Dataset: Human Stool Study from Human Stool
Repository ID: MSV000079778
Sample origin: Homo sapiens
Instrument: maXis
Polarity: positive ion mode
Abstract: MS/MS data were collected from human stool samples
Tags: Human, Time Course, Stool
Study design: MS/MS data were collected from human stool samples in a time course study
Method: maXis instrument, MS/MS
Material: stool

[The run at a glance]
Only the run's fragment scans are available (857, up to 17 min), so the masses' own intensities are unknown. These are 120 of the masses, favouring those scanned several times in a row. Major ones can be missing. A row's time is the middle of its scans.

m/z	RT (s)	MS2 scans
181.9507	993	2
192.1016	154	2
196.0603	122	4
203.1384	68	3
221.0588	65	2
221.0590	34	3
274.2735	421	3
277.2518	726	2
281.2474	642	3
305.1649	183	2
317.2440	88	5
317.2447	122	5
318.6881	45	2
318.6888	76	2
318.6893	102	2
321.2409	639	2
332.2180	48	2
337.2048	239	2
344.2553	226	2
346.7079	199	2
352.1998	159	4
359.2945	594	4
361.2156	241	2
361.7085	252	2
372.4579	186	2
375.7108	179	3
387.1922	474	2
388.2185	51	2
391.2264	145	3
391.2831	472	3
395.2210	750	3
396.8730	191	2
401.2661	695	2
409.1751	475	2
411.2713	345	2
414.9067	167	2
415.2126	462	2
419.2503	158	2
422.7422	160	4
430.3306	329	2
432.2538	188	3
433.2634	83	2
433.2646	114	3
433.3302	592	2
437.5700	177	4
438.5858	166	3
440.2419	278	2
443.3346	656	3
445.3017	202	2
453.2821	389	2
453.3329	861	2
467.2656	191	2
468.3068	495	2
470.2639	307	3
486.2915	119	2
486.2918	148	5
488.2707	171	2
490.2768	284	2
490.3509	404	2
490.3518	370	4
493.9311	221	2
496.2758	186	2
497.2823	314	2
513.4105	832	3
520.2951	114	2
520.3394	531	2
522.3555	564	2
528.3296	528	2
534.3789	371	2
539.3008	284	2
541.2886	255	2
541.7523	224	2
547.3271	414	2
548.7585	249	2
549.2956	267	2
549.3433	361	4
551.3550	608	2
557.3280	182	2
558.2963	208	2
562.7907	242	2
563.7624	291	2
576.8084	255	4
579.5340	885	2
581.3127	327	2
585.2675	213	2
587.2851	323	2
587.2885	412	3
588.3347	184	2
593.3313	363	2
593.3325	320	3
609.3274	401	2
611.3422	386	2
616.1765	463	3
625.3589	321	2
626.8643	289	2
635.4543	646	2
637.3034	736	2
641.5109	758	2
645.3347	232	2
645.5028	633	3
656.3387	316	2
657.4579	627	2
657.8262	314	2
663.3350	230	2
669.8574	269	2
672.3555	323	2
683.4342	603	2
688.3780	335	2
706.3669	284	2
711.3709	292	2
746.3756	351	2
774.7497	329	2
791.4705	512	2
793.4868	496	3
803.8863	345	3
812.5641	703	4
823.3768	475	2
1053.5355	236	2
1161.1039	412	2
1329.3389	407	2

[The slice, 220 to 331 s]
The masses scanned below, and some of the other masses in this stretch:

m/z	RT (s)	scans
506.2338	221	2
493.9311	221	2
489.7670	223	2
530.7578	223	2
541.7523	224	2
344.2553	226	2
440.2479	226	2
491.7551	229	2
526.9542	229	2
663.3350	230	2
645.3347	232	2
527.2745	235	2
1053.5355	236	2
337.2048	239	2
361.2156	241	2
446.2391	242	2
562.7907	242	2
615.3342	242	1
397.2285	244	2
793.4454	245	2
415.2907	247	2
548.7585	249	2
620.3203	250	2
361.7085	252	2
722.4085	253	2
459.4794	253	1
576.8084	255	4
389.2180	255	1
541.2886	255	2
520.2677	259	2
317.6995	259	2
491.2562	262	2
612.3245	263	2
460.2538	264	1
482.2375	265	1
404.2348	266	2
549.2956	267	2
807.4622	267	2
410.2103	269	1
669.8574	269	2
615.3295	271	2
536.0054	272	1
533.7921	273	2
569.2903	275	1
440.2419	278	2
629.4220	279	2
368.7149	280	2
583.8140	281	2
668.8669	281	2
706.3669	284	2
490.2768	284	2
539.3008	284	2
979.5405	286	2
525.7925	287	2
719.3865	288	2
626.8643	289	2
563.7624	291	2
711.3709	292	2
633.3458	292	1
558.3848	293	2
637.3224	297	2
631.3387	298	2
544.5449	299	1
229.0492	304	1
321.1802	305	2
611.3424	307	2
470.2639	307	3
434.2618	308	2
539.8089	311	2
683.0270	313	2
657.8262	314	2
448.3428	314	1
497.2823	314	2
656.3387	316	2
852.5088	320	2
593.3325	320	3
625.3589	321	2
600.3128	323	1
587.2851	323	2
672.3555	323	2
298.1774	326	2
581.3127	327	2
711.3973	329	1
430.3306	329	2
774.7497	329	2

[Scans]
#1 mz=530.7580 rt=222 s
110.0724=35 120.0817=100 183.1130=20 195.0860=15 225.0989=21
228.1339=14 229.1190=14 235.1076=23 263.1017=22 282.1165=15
No confident formula. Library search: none.

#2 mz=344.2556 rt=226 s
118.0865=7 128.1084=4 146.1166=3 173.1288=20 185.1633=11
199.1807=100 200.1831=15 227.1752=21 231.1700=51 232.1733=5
Likely formula C17H33N3O4 ([M+H]+, ion C17H34N3O4+). Confidence 0.98.
Fragment ions: 118.0865 C5H12NO2+; 128.1084 C7H14NO+; 173.1288 C8H17N2O2+; 185.1633 C10H21N2O+; 199.1807 C11H23N2O+; 227.1752 C12H23N2O2+; 231.1700 C11H23N2O3+
Structure candidates for C17H33N3O4 [M+H]+, most likely first: Leu-Leu-Val, CC(C)CC(N)C(=O)NC(CC(C)C)C(=O)NC(C(=O)O)C(C)C (8%); Ile-Leu-Val, CCC(C)C(N)C(=O)NC(CC(C)C)C(=O)NC(C(=O)O)C(C)C (3%); something else (89%)

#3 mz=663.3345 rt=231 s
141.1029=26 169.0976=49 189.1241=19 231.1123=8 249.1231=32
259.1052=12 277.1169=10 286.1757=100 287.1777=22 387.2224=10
Likely formula C31H46N6O10 ([M+H]+, ion C31H47N6O10+). Confidence 0.91. Likely class: Polypeptides.
Fragment ions: 141.1029 C7H13N2O+; 169.0976 C8H13N2O2+; 189.1241 C8H17N2O3+; 231.1123 C13H15N2O2+; 249.1231 C13H17N2O3+
Structure candidates for C31H46N6O10 [M+H]+, most likely first: CC(NC(=O)C1CCCN1C(=O)C(NC(=O)C(Cc1ccccc1)NC(=O)C(N)CCC(=O)O)C(C)O)C(=O)NC(C(=O)O)C(C)C (in silico) (19%); something else (81%)

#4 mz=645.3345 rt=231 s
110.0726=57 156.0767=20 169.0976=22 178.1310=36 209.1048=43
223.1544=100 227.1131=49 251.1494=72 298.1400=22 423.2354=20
Tentative composition C30H45N8O8+. Confidence 0.52.
Fragment ions: 156.0767 C6H10N3O2+; 169.0976 C8H13N2O2+; 178.1310 C5H16N5O2+; 209.1048 C9H13N4O2+

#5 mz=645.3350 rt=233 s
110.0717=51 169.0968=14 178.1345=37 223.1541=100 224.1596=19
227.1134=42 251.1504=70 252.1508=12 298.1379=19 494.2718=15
Tentative composition C30H45N8O8+. Confidence 0.52.
Fragment ions: 110.0717 C5H8N3+; 169.0968 C8H13N2O2+; 178.1345 C10H16N3+

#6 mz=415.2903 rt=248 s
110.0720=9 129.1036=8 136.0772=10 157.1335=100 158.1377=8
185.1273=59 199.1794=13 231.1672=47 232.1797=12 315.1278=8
Likely formula C20H38N4O5 ([M+H]+, ion C20H39N4O5+). Confidence 0.93. Likely class: Polypeptides. A better scan would help confirm this.
Fragment ions: 110.0720 C5H8N3+; 136.0772 C8H10NO+; 157.1335 C8H17N2O+; 185.1273 C9H17N2O2+; 199.1794 C11H23N2O+

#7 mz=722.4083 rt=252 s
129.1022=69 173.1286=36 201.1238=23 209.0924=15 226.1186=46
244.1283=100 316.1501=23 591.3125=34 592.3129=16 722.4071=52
Likely formula C34H55N7O10 ([M+H]+, ion C34H56N7O10+). Confidence 0.98.
Fragment ions: 173.1286 C8H17N2O2+; 201.1238 C9H17N2O3+; 209.0924 C10H13N2O3+; 226.1186 C10H16N3O3+; 722.4071 C34H56N7O10+ (precursor)

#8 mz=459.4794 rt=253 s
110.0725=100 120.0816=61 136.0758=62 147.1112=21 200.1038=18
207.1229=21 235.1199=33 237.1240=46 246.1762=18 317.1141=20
Low-mass fragments fit 147.1112 C6H15N2O2+. No confident formula. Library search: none.

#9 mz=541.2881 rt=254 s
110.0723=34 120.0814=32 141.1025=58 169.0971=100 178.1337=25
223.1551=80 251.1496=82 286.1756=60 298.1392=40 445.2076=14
Low-mass fragments fit 120.0814 C8H10N+. Possible markers: 120.0814 (phenylalanine immonium). No confident formula. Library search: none.

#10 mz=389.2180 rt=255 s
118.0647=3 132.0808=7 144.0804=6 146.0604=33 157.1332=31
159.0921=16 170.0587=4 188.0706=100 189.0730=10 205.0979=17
[M+H]+ of C20H28N4O4; a weak lead is CC(C)CC(NC(=O)C(C)N)C(=O)NC(Cc1c[nH]c2ccccc12)C(=O)O or something close to it. Confidence 0.53. Likely class: Polypeptides.
Fragment ions: 132.0808 C9H10N+; 144.0804 C10H10N+; 146.0604 C9H8NO+; 157.1332 C8H17N2O+; 159.0921 C10H11N2+; 188.0706 C11H10NO2+; 205.0979 C11H13N2O2+
Structure candidates for C20H28N4O4 [M+H]+, most likely first: CC(C)CC(NC(=O)C(C)N)C(=O)NC(Cc1c[nH]c2ccccc12)C(=O)O (31%); CCC(C)C(NC(=O)C(C)N)C(=O)NC(Cc1c[nH]c2ccccc12)C(=O)O (4%); something else (65%)

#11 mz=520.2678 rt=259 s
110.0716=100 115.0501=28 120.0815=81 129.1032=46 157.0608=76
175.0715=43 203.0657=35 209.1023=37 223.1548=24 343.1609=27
No confident formula. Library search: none.

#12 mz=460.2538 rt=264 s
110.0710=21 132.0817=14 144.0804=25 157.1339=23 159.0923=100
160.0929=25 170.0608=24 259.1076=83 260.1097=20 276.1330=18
Likely formula C23H33N5O5 ([M+H]+, ion C23H34N5O5+). Confidence 0.95. Likely class: Polypeptides.
Fragment ions: 110.0710 C5H8N3+; 132.0817 C9H10N+; 144.0804 C10H10N+; 157.1339 C8H17N2O+; 159.0923 C10H11N2+; 170.0608 C11H8NO+; 259.1076 C14H15N2O3+
Structure candidates for C23H33N5O5 [M+H]+, most likely first: CCC(C)C(NC(=O)C(C)N)C(=O)NC(Cc1c[nH]c2ccccc12)C(=O)NC(C)C(=O)O (in silico) (5%); CC(C)CC(NC(=O)C(C)N)C(=O)NC(Cc1c[nH]c2ccccc12)C(=O)NC(C)C(=O)O (in silico) (5%); something else (90%)

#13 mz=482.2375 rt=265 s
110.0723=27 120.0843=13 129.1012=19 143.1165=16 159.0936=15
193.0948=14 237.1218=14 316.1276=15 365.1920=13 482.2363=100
Comes out with scan 12, and together they fit one molecule, C23H33N5O5, as [M+H]+ there and [M+Na]+ here. That would make the ion C23H33N5NaO5+.
Fragment ions: 110.0723 C5H8N3+; 159.0936 C10H11N2+; 482.2363 C23H33N5NaO5+ (precursor)

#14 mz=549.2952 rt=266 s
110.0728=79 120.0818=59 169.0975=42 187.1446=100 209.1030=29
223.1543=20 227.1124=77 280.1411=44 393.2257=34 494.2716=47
Tentative formulas, best first: C24H45N4O8S+ 0.12. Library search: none.

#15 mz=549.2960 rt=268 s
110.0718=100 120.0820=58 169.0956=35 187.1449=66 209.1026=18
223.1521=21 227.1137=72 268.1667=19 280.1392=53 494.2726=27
No confident formula. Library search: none.

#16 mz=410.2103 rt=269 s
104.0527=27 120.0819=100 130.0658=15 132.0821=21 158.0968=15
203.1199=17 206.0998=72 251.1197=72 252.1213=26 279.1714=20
[M+H]+ of C20H31N3O4S; a weak lead is Met-Phe-Leu, CSCCC(N)C(=O)NC(Cc1ccccc1)C(=O)NC(CC(C)C)C(=O)O or something close to it. Confidence 0.52. Likely class: Polypeptides.
Fragment ions: 104.0527 C4H10NS+; 120.0819 C8H10N+; 130.0658 C9H8N+; 132.0821 C9H10N+; 158.0968 C11H12N+; 206.0998 C12H16NS+; 251.1197 C13H19N2OS+

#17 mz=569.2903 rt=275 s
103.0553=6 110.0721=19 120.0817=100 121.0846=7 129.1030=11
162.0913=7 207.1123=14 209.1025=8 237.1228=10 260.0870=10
Tentative composition C25H41N6O9+. This spectrum alone may not be enough to confirm it. Confidence 0.52.
Fragment ions: 103.0553 C8H7+; 110.0721 C5H8N3+; 120.0817 C8H10N+; 162.0913 C10H12NO+; 207.1123 C11H15N2O2+; 237.1228 C12H17N2O3+

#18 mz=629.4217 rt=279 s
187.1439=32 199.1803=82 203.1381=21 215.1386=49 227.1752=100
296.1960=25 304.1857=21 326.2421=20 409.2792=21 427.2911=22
Likely formula C30H56N6O8 ([M+H]+, ion C30H57N6O8+). Confidence 0.99.
Fragment ions: 187.1439 C9H19N2O2+; 199.1803 C11H23N2O+; 203.1381 C9H19N2O3+; 215.1386 C10H19N2O3+; 227.1752 C12H23N2O2+; 304.1857 C13H26N3O5+

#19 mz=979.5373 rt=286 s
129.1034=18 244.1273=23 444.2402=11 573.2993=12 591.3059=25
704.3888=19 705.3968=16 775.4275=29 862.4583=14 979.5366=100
No confident formula. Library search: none.

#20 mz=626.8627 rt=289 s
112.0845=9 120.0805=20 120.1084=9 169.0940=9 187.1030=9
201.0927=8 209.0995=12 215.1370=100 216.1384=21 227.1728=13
No confident formula. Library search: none.

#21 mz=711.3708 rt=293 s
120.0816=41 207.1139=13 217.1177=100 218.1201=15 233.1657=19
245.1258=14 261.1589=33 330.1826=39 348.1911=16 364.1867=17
Likely formula C36H50N6O9 ([M+H]+, ion C36H51N6O9+). Confidence 0.91. Likely class: Polypeptides.
Fragment ions: 120.0816 C8H10N+; 207.1139 C11H15N2O2+; 233.1657 C14H21N2O+

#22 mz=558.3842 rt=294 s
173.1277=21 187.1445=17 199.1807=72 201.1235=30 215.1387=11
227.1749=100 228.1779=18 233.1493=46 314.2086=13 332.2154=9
Likely formula C27H51N5O7 ([M+H]+, ion C27H52N5O7+). Confidence 0.97.
Fragment ions: 173.1277 C8H17N2O2+; 187.1445 C9H19N2O2+; 199.1807 C11H23N2O+; 201.1235 C9H17N2O3+; 215.1387 C10H19N2O3+; 227.1749 C12H23N2O2+; 233.1493 C10H21N2O4+; 314.2086 C15H28N3O4+; 332.2154 C15H30N3O5+

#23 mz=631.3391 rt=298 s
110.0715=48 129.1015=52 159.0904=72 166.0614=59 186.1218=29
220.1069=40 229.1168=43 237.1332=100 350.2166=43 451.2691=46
No confident formula. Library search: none.

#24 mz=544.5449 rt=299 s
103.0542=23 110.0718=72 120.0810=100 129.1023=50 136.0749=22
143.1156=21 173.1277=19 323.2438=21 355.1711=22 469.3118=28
No confident formula. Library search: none.

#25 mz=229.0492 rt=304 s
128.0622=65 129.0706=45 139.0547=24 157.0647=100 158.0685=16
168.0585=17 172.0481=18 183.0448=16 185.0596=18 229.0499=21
Composition C13H9O4+; not identified further. Confidence 0.99.
Fragment ions: 129.0706 C10H9+ (loss of C3O4); 139.0547 C11H7+ (loss of C2H2O4); 157.0647 C11H9O+ (loss of C2O3); 183.0448 C12H7O2+ (loss of CH2O2); 185.0596 C12H9O2+ (loss of CO2); 229.0499 C13H9O4+ (precursor)
Structure candidates for C13H8O4 [M+H]+, most likely first: Urolithin, O=c1oc2cc(O)ccc2c2ccc(O)cc12 (26%); 9-oxo-3aH-cyclopenta[b]chromene-7-carboxylic acid, O=C(O)c1ccc2c(c1)C(=O)C1=CC=CC1O2 (4%); something else (70%)

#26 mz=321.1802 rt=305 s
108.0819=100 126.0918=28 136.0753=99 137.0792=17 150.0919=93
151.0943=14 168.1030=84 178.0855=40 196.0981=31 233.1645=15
Likely formula C17H24N2O4 ([M+H]+, ion C17H25N2O4+). Confidence 0.85.
Fragment ions: 108.0819 C7H10N+; 126.0918 C7H12NO+; 136.0753 C8H10NO+; 150.0919 C9H12NO+; 168.1030 C9H14NO2+; 178.0855 C10H12NO2+; 196.0981 C10H14NO3+; 233.1645 C14H21N2O+ (loss of C3H4O3)

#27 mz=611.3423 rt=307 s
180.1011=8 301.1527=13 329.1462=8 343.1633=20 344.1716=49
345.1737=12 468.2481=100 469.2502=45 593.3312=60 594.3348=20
Likely formula C33H46N4O7 ([M+H]+, ion C33H47N4O7+). Confidence 0.99. Likely class: Tetrapyrroles and derivatives.
Fragment ions: 180.1011 C10H14NO2+; 344.1716 C16H26NO7+; 468.2481 C26H34N3O5+; 593.3312 C33H45N4O6+ (loss of H2O)
Structure candidates for C33H46N4O7 [M+H]+, most likely first: CCC1C(C=C2NC(Cc3[nH]c(CC4NC(=O)C(C(C)O)=C4C)c(C)c3CCC(=O)O)=C(CCC(=O)O)C2C)NC(=O)C1C (6%); CC=C1C(O)NC(Cc2[nH]c(C=c3[nH]c(=C(O)C4NC(=O)C(C)C4CC)c(C)c3CCC(=O)O)c(CCC(=O)O)c2C)C1C (6%); something else (88%)

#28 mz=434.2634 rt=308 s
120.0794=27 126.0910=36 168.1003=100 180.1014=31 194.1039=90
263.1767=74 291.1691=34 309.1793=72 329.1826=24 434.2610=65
Composition C23H36N3O5+; not identified further. A better scan would help confirm this. Confidence 0.91.
Fragment ions: 120.0794 C8H10N+; 126.0910 C7H12NO+; 168.1003 C9H14NO2+; 180.1014 C10H14NO2+; 194.1039 C7H16NO5+; 291.1691 C16H23N2O3+; 309.1793 C16H25N2O4+; 329.1826 C19H25N2O3+; 434.2610 C23H36N3O5+ (precursor)

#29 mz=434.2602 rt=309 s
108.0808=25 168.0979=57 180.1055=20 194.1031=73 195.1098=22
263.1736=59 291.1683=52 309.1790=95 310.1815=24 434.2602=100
Tentative composition C23H36N3O5+. A better scan would help confirm this. Confidence 0.81.
Fragment ions: 108.0808 C7H10N+; 168.0979 C4H14N3O4+; 194.1031 C7H16NO5+; 263.1736 C15H23N2O2+; 291.1683 C16H23N2O3+; 309.1790 C16H25N2O4+; 434.2602 C23H36N3O5+ (precursor)

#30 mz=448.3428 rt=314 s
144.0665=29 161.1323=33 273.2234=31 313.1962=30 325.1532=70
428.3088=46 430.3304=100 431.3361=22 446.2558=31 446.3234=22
Tentative composition C27H46NO4+. Some main peaks are unassigned, so the spectrum may be mixed.

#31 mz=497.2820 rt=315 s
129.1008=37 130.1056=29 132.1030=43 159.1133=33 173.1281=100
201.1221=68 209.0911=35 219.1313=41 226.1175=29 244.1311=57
No confident formula. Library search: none.

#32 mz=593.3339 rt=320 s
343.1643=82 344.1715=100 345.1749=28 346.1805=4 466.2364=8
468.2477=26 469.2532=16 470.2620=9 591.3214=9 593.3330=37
Likely formula C33H44N4O6 ([M+H]+, ion C33H45N4O6+). Confidence 0.86. Likely class: Tetrapyrroles and derivatives.
Fragment ions: 468.2477 C26H34N3O5+; 469.2532 C30H33N2O3+; 470.2620 C26H36N3O5+; 593.3330 C33H45N4O6+ (precursor)
Structure candidates for C33H44N4O6 [M+H]+, most likely first: CCC1=C(C)C(=O)NC1CC1=NC(=Cc2[nH]c(CC3NC(=O)C(CC)C3C)c(C)c2CCC(=O)O)C(CCC(=O)O)=C1C (in silico) (12%); CCC=C(C)C(Cc1[nH]c(C=C2N=C(CC3NC(=O)C(C)=C3CC)C(C)=C2CCC(=O)O)c(CCC(=O)O)c1C)NC=O (4%); something else (84%)

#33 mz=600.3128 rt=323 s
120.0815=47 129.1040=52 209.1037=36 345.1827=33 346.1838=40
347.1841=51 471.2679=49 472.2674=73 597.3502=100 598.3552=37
Neutral losses: C5H7NO3 to 471.2679. No confident formula. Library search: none.

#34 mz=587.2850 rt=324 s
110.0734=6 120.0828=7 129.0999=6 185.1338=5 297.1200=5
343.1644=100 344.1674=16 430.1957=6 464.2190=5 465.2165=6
Tentative composition C33H39N4O6+. Confidence 0.68.
Fragment ions: 120.0828 C8H10N+; 185.1338 C14H17+; 297.1200 C12H17N4O5+; 430.1957 C22H28N3O6+
Structure candidates for C33H38N4O6 [M+H]+, most likely first: Phycourobilin, C=CC1=C(C)C(CC2=NC(=Cc3[nH]c(CC4NC(=O)C(C)=C4C=C)c(C)c3CCC(=O)O)C(CCC(=O)O)=C2C)NC1=O (11%); something else (89%)

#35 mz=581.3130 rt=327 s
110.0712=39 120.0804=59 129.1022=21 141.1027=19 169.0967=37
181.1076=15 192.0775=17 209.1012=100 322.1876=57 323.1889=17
No confident formula. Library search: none.

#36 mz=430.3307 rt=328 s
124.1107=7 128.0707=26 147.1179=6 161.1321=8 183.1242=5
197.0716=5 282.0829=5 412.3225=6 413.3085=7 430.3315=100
Tentative composition C27H44NO3+.

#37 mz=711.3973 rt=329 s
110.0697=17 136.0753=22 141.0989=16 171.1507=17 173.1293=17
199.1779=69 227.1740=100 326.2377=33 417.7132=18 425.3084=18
No confident formula. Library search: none.

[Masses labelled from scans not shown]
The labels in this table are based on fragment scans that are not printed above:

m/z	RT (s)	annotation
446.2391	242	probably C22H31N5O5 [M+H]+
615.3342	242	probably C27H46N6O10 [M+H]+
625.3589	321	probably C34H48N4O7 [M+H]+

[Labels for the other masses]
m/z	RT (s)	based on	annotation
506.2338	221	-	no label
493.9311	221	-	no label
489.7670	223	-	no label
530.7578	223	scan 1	no label
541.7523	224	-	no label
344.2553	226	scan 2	probably C17H33N3O4 [M+H]+
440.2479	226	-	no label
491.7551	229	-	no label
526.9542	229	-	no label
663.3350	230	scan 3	probably C31H46N6O10 [M+H]+
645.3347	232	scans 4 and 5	tentatively C30H45N8O8+
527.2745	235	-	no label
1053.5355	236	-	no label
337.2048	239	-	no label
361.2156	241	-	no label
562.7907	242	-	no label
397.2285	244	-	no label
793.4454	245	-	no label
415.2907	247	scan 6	probably C20H38N4O5 [M+H]+
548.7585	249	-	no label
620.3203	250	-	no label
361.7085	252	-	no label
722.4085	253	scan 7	probably C34H55N7O10 [M+H]+
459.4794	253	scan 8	no label
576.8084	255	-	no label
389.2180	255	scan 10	tentatively CC(C)CC(NC(=O)C(C)N)C(=O)NC(Cc1c[nH]c2ccccc12)C(=O)O or an isomer, C20H28N4O4 [M+H]+
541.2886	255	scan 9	no label
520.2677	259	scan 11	no label
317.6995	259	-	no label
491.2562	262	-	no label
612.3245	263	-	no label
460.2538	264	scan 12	probably C23H33N5O5 [M+H]+
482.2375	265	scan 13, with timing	probably [M+Na]+ of the molecule that gives 460.2538 (C23H33N5O5)
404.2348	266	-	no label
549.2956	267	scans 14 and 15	no label
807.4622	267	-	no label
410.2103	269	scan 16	tentatively Met-Phe-Leu or an isomer, C20H31N3O4S [M+H]+
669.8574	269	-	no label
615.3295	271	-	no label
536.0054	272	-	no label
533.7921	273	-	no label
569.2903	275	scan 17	tentatively C25H41N6O9+
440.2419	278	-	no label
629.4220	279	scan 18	probably C30H56N6O8 [M+H]+
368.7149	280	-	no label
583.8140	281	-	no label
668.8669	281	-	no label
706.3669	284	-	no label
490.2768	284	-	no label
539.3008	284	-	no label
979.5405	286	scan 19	no label
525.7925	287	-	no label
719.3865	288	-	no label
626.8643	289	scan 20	no label
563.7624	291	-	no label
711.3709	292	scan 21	probably C36H50N6O9 [M+H]+
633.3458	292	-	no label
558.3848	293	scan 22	probably C27H51N5O7 [M+H]+
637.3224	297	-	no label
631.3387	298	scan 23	no label
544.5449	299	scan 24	no label
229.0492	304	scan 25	C13H9O4+
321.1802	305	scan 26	probably C17H24N2O4 [M+H]+
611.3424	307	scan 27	probably C33H46N4O7 [M+H]+
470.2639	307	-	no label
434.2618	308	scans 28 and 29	probably C23H36N3O5+
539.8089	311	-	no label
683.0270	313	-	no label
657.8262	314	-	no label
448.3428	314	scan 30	tentatively C27H46NO4+ (the spectrum may be mixed)
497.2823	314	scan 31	no label
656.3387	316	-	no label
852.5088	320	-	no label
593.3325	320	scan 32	probably C33H44N4O6 [M+H]+
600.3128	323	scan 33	no label
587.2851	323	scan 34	tentatively C33H39N4O6+
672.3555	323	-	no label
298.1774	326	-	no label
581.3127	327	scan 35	no label
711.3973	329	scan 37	no label
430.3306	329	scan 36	tentatively C27H44NO3+
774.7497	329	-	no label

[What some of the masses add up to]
- At 264 s, 2 masses probably come from one molecule, C23H33N5O5: 460.2538 [M+H]+ and 482.2375 [M+Na]+.